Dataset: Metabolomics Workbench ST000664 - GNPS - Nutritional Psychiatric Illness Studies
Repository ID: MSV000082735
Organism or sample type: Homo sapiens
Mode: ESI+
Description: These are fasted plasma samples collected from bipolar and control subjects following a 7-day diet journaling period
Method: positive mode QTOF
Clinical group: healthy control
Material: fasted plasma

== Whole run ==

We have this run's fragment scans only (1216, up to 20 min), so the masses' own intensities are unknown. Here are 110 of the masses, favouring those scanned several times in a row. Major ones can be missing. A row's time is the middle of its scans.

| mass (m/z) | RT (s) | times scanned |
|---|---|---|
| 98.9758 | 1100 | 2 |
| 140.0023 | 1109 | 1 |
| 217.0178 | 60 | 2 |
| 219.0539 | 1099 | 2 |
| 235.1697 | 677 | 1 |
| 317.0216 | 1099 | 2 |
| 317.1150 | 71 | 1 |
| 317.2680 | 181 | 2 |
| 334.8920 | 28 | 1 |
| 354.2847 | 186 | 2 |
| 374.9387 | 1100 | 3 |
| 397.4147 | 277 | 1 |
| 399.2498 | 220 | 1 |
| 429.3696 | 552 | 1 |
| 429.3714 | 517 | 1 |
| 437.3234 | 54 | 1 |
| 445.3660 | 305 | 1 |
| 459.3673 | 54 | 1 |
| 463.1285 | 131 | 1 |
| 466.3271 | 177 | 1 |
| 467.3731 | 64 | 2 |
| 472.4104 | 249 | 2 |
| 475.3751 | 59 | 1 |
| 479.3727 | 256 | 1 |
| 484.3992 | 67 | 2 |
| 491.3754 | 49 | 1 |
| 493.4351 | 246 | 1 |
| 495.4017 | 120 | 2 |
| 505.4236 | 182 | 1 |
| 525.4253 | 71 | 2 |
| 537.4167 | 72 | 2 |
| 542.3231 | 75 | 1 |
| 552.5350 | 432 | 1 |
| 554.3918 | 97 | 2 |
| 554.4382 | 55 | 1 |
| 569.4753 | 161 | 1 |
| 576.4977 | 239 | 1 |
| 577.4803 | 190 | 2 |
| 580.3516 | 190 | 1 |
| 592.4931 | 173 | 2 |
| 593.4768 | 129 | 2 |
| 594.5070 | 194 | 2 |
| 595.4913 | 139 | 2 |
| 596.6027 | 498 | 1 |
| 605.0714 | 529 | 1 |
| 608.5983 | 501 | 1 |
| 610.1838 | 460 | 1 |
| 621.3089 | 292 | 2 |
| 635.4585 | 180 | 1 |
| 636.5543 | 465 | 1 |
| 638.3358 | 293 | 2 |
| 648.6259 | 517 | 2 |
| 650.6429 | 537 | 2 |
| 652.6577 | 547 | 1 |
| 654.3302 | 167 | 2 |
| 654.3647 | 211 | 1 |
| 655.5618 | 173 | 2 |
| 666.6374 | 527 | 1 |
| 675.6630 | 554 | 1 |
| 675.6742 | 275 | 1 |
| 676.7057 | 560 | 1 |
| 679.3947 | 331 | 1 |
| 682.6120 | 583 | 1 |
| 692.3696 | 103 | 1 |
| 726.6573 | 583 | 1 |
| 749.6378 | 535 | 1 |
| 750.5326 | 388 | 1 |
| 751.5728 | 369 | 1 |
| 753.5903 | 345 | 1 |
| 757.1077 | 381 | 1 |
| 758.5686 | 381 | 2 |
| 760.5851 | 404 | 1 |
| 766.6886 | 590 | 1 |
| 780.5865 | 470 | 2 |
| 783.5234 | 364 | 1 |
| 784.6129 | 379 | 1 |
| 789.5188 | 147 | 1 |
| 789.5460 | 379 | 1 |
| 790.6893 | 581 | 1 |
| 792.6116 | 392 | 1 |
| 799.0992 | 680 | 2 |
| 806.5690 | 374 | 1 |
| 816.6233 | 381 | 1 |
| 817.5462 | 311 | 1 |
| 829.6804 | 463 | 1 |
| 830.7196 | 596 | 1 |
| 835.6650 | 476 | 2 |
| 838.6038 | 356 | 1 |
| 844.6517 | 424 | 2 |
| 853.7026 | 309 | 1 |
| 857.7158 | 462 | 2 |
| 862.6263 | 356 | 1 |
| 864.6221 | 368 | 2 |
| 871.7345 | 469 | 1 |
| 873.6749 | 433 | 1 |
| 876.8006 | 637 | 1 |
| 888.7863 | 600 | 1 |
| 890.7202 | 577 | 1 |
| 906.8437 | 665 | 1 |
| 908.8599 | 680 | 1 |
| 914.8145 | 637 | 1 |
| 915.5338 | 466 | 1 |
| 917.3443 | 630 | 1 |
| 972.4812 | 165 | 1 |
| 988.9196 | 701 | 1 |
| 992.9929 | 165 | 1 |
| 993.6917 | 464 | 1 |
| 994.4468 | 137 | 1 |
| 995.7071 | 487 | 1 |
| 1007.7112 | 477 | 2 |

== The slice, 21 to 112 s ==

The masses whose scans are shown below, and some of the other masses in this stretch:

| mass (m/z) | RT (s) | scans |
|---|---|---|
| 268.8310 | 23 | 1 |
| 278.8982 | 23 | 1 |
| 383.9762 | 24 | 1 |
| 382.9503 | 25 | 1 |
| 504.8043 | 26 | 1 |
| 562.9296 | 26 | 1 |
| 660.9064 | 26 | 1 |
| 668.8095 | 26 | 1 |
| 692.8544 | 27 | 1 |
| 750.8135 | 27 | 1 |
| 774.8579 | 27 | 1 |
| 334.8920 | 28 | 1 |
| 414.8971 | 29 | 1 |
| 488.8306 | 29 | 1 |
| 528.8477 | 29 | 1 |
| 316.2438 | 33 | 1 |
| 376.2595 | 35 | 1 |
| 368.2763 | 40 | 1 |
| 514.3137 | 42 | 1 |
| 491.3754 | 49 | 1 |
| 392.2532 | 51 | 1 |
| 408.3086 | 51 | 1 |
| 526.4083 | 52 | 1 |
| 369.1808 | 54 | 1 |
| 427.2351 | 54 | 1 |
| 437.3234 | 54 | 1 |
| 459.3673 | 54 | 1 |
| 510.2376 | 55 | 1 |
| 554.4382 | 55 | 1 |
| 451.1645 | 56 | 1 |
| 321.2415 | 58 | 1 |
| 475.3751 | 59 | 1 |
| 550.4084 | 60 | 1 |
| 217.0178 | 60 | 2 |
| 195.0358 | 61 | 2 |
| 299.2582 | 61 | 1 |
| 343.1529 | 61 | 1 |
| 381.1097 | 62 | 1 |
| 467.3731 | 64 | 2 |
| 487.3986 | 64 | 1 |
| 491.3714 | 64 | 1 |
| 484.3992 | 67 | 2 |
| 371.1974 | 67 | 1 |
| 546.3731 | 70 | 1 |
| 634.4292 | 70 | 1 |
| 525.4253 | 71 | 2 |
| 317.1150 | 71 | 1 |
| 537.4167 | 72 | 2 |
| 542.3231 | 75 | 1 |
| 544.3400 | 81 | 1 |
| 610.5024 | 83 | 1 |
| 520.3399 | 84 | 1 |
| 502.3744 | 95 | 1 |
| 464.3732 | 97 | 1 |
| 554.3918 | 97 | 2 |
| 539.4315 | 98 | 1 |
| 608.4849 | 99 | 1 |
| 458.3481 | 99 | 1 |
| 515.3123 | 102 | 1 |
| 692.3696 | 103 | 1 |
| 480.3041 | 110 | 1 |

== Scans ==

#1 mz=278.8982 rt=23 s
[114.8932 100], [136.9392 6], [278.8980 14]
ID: Reads as inorganic or metal-containing ion. Confidence 0.80.

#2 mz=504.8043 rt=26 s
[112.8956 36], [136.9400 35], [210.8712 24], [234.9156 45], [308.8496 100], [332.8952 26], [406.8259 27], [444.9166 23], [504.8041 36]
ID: Reads as inorganic or metal-containing ion. Confidence 0.80.

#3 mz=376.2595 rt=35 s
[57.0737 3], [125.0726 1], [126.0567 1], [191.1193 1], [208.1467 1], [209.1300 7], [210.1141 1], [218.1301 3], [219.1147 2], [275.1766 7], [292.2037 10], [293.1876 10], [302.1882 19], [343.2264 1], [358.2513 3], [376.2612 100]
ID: [M+H]+ of C21H33N3O3; best candidate, uncertain: CC(C)(C)C(=O)Nc1cc(NC(=O)C(C)(C)C)cc(NC(=O)C(C)(C)C)c1. Confidence 0.70. Class: Benzene and substituted derivatives.
Structure candidates for C21H33N3O3 [M+H]+, most likely first:
CC(C)(C)C(=O)Nc1cc(NC(=O)C(C)(C)C)cc(NC(=O)C(C)(C)C)c1: 70%
none of these: 30%
Peaks:
376.2612 C21H34N3O3+ (precursor)
358.2513 C21H32N3O2+
293.1876 C16H25N2O3+
292.2037 C16H26N3O2+
275.1766 C16H23N2O2+
219.1147 C12H15N2O2+
218.1301 C12H16N3O+
210.1141 C11H16NO3+
209.1300 C11H17N2O2+
191.1193 C11H15N2O+

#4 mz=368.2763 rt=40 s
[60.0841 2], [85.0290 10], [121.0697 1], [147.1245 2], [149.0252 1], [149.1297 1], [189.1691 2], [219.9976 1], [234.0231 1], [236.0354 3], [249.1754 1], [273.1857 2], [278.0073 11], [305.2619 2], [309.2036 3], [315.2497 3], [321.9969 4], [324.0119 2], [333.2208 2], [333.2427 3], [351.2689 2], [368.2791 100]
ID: Tentative composition C21H38NO4+. This scan alone may not settle the call.

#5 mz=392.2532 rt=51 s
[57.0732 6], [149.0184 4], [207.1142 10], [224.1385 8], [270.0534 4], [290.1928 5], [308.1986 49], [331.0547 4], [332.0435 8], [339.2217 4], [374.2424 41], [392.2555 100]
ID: C21H34N3O4+; most likely C21H33N3O4 as [M+H]+. No structure assigned. Confidence 0.93. Class: Benzene and substituted derivatives.
Structure candidates for C21H33N3O4 [M+H]+, most likely first:
CC(C)(C)C(=O)Nc1cc(NC(=O)C(C)(C)C)c(O)c(NC(=O)C(C)(C)C)c1 (in silico): 12%
none of these: 88%
Peaks:
392.2555 C21H34N3O4+ (precursor)
374.2424 C21H32N3O3+
308.1986 C16H26N3O3+
224.1385 C11H18N3O2+
207.1142 C11H15N2O2+

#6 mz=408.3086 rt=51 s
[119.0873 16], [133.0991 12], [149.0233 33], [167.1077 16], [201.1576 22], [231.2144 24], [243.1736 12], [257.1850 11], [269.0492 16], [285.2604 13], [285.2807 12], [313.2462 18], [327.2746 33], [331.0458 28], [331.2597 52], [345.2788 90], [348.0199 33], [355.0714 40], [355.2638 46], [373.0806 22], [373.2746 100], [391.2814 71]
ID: Precursor loses H2O + NH3 to 373.2746. Formula: undetermined. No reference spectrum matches.

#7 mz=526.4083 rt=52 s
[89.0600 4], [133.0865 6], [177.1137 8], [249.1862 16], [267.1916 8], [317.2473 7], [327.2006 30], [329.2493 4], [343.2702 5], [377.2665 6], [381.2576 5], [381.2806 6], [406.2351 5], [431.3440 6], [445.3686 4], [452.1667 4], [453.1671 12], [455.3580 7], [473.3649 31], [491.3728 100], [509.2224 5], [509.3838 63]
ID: Tentative composition C30H56NO6+. Confidence 0.53.
Peaks:
509.3838 C30H53O6+
491.3728 C30H51O5+
473.3649 C30H49O4+
445.3686 C29H49O3+
249.1862 C16H25O2+

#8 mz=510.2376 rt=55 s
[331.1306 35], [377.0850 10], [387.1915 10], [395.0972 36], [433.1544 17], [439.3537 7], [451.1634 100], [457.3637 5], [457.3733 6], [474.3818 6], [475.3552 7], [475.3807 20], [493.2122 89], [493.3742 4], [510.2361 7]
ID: C22H42NO8P2+; most likely C22H38O8P2 as [M+NH4]+. No structure assigned. This scan alone may not settle the call. Confidence 0.78.
Peaks:
510.2361 C22H42NO8P2+ (precursor)
493.2122 C22H39O8P2+
451.1634 C19H33O8P2+
433.1544 C19H31O7P2+

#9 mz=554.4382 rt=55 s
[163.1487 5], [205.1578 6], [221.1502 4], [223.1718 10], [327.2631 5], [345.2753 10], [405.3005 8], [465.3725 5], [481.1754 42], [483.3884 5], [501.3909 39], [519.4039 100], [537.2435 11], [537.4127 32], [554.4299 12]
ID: Tentative composition C32H60NO6+. Confidence 0.67.
Peaks:
537.4127 C32H57O6+
519.4039 C32H55O5+
465.3725 C32H49O2+
205.1578 C14H21O+
163.1487 C12H19+

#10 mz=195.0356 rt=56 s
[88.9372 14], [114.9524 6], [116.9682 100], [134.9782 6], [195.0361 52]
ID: Reads as inorganic or metal-containing ion. Confidence 0.80.

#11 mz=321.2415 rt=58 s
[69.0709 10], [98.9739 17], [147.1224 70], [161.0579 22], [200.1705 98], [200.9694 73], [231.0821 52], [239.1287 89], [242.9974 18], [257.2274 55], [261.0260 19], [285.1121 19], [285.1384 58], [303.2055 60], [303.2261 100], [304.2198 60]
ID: Precursor loses CH2O2 + H2O to 257.2274. By mass alone: 69.0709 C5H9+. Formula: undetermined. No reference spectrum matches.

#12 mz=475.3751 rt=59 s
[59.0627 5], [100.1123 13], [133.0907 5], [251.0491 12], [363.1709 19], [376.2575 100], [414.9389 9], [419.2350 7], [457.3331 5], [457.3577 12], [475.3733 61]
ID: By mass alone: 100.1123 C6H14N+. Ranked ion formulas (unconfirmed): C25H51N2O6+ 0.08. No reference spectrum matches.

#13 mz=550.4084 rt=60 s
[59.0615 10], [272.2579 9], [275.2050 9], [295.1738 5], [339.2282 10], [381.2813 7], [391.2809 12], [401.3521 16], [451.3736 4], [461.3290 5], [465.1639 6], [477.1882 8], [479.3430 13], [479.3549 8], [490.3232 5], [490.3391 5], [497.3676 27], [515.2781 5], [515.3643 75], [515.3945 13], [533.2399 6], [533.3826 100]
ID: Precursor loses NH3 to 533.3826. By mass alone: 59.0615 C2H7N2+. Formula: undetermined. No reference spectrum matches.

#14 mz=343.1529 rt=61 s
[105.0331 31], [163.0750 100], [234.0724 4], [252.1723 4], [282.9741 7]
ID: [M+H]+ of C20H22O5; best candidate, uncertain: Di(propylene glycol) dibenzoate, CC(COCC(C)OC(=O)c1ccccc1)OC(=O)c1ccccc1. Confidence 0.66.
Structure candidates for C20H22O5 [M+H]+, most likely first:
Di(propylene glycol) dibenzoate, CC(COCC(C)OC(=O)c1ccccc1)OC(=O)c1ccccc1: 66%
3-(3-benzoyloxypropoxy)propyl benzoate, O=C(OCCCOCCCOC(=O)c1ccccc1)c1ccccc1: 12%
2-(2-benzoyloxypropoxy)propyl benzoate, CC(COC(=O)c1ccccc1)OCC(C)OC(=O)c1ccccc1: 11%
3-(2-benzoyloxypropoxy)propyl benzoate, CC(COCCCOC(=O)c1ccccc1)OC(=O)c1ccccc1: 3%
none of these: 8%
Peaks:
163.0750 C10H11O2+
105.0331 C7H5O+

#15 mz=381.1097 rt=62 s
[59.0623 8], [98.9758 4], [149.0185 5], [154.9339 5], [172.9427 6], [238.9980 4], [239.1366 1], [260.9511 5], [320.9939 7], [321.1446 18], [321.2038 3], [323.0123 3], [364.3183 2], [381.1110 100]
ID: Appears at about the same time as scan 14, and the two masses fit one molecule, C20H22O5, as [M+H]+ there and [M+K]+ here. So this ion is probably C20H22KO5+.

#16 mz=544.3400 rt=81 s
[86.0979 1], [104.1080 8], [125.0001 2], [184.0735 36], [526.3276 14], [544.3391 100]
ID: lysophosphatidylcholine; LPC 20:4; C28H50NO7P; [M+H]+.
Peaks:
544.3391 C28H51NO7P+ (precursor)
526.3276 C28H49NO6P+
184.0735 C5H15NO4P+
125.0001 C2H6O4P+
104.1080 C5H14NO+

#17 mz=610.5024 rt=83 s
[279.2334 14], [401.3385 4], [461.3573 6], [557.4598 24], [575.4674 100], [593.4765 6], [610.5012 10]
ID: C36H68NO6+; most likely C36H64O6 as [M+NH4]+. No structure assigned. Confidence 0.98.
Peaks:
610.5012 C36H68NO6+ (precursor)
593.4765 C36H65O6+
575.4674 C36H63O5+
557.4598 C36H61O4+
279.2334 C18H31O2+

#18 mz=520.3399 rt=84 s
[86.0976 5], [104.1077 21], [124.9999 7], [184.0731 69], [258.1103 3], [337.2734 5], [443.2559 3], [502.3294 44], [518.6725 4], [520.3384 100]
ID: [M+H]+ of LPC 18:2, C26H50NO7P (rule-based lipid annotation).
Peaks:
520.3384 C26H51NO7P+ (precursor)
502.3294 C26H49NO6P+
443.2559 C23H40O6P+
337.2734 C21H37O3+
258.1103 C8H21NO6P+
184.0731 C5H15NO4P+
124.9999 C2H6O4P+
104.1077 C5H14NO+
86.0976 C5H12N+

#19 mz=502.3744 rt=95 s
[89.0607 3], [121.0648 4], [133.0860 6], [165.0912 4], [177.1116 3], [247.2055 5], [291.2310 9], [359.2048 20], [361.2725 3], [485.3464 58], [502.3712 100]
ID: C27H52NO7+; most likely C27H48O7 as [M+NH4]+. No structure assigned. Confidence 0.90. Class: Benzene and substituted derivatives.
Structure candidates for C27H48O7 [M+NH4]+, most likely first:
CCCCCCC(C)(C)c1ccc(OCCOCCOCCOCCOCCOCCO)cc1: 13%
CCCCCCCCCc1ccc(OCCOCCOCCOCCOCCOCCO)cc1: 12%
none of these: 75%
Peaks:
502.3712 C27H52NO7+ (precursor)
485.3464 C27H49O7+
359.2048 C18H31O7+
247.2055 C17H27O+
165.0912 C10H13O2+
121.0648 C8H9O+

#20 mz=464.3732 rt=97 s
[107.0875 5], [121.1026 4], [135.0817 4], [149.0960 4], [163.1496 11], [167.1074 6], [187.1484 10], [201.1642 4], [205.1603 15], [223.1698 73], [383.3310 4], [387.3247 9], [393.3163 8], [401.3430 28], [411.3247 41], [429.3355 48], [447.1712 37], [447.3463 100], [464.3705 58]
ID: Tentative composition C28H50NO4+. Confidence 0.81.
Peaks:
464.3705 C28H50NO4+ (precursor)
447.3463 C28H47O4+
429.3355 C28H45O3+
411.3247 C28H43O2+
401.3430 C27H45O2+
393.3163 C28H41O+
387.3247 C26H43O2+
383.3310 C27H43O+
223.1698 C14H23O2+
205.1603 C14H21O+
201.1642 C15H21+
187.1484 C14H19+
167.1074 C10H15O2+
163.1496 C12H19+
149.0960 C10H13O+
135.0817 C9H11O+

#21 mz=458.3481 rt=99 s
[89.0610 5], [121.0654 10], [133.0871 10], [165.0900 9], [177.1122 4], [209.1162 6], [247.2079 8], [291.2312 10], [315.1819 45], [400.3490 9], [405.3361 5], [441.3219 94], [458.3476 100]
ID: C25H48NO6+; most likely C25H44O6 as [M+NH4]+. No structure assigned. Confidence 0.98.
Structure candidates for C25H44O6 [M+NH4]+, most likely first:
CCCCCCC(C)(C)c1ccc(OCCOCCOCCOCCOCCO)cc1: 50%
CCCCCCCCCc1ccc(OCCOCCOCCOCCOCCO)cc1: 6%
CCC(C)CCC(CC)c1ccc(OCCOCCOCCOCCOCCO)cc1: 4%
CCCCCC(C)(CC)c1ccc(OCCOCCOCCOCCOCCO)cc1: 4%
none of these: 36%
Peaks:
458.3476 C25H48NO6+ (precursor)
441.3219 C25H45O6+
315.1819 C16H27O6+
247.2079 C17H27O+
209.1162 C12H17O3+
121.0654 C8H9O+

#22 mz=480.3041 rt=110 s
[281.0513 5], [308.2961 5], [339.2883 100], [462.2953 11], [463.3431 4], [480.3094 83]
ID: C23H47NO7P+; most likely C23H46NO7P as [M+H]+. No structure assigned. Confidence 0.91. Class: Glycerophospholipids. This scan alone may not settle the call.
Peaks:
480.3094 C23H47NO7P+ (precursor)
462.2953 C23H45NO6P+
339.2883 C21H39O3+
308.2961 C20H38NO+

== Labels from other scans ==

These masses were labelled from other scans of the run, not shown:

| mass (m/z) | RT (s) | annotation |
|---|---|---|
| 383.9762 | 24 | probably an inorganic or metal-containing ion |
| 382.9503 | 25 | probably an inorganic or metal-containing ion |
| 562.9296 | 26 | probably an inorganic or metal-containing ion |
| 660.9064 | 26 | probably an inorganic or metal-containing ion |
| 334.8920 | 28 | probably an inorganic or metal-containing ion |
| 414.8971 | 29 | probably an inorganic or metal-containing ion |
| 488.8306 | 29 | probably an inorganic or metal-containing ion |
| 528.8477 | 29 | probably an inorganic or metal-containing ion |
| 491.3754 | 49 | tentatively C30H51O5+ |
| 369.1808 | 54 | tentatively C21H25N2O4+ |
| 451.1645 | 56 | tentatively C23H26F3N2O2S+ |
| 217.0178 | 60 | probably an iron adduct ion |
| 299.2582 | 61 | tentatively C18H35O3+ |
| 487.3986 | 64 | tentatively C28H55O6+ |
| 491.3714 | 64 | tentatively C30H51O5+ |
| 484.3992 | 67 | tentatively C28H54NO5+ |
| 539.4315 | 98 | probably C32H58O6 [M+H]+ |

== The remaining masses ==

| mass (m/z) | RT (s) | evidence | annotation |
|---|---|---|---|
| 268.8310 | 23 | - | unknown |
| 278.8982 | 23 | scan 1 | probably an inorganic or metal-containing ion |
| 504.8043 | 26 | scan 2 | probably an inorganic or metal-containing ion |
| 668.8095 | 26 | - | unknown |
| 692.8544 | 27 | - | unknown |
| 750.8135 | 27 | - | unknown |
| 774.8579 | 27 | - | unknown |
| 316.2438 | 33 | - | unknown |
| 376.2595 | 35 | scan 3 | tentatively CC(C)(C)C(=O)Nc1cc(NC(=O)C(C)(C)C)cc(NC(=O)C(C)(C)C)c1, C21H33N3O3 [M+H]+, usually a lab contaminant |
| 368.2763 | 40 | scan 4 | tentatively C21H38NO4+ |
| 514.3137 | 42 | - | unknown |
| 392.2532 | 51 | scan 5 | probably C21H33N3O4 [M+H]+ |
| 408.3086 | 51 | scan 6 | unknown |
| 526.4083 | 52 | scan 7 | tentatively C30H56NO6+ |
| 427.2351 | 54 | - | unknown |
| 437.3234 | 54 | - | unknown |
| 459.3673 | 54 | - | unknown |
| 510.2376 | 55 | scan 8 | probably C22H38O8P2 [M+NH4]+ |
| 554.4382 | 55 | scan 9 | tentatively C32H60NO6+ |
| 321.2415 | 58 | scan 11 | unknown |
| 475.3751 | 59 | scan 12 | unknown |
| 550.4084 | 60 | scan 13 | unknown |
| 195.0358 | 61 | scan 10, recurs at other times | probably an inorganic or metal-containing ion (perhaps background, or a peak's tail) |
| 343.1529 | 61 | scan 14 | tentatively Di(propylene glycol) dibenzoate, C20H22O5 [M+H]+, usually a lab contaminant |
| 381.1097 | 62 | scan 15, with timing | probably [M+K]+ of the molecule that gives 343.1529 (tentatively Di(propylene glycol) dibenzoate), usually a lab contaminant |
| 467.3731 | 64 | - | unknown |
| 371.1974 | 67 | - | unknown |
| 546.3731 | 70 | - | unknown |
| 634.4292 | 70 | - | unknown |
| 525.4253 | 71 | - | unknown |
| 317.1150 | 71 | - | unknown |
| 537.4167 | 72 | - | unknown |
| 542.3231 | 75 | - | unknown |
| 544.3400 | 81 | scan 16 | LPC 20:4, C28H50NO7P [M+H]+ |
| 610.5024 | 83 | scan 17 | probably C36H64O6 [M+NH4]+ |
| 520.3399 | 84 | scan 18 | LPC 18:2, C26H50NO7P [M+H]+ |
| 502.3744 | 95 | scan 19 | probably C27H48O7 [M+NH4]+ |
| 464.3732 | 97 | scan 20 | tentatively C28H50NO4+ |
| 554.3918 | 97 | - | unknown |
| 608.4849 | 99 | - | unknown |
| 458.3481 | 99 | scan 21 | probably C25H44O6 [M+NH4]+ |
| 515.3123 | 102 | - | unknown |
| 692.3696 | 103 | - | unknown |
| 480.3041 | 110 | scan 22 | probably C23H46NO7P [M+H]+ |

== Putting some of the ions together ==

- At 61 s, 2 masses probably come from one molecule, tentatively Di(propylene glycol) dibenzoate (C20H22O5), usually a lab contaminant: 343.1529 [M+H]+ and 381.1097 [M+K]+.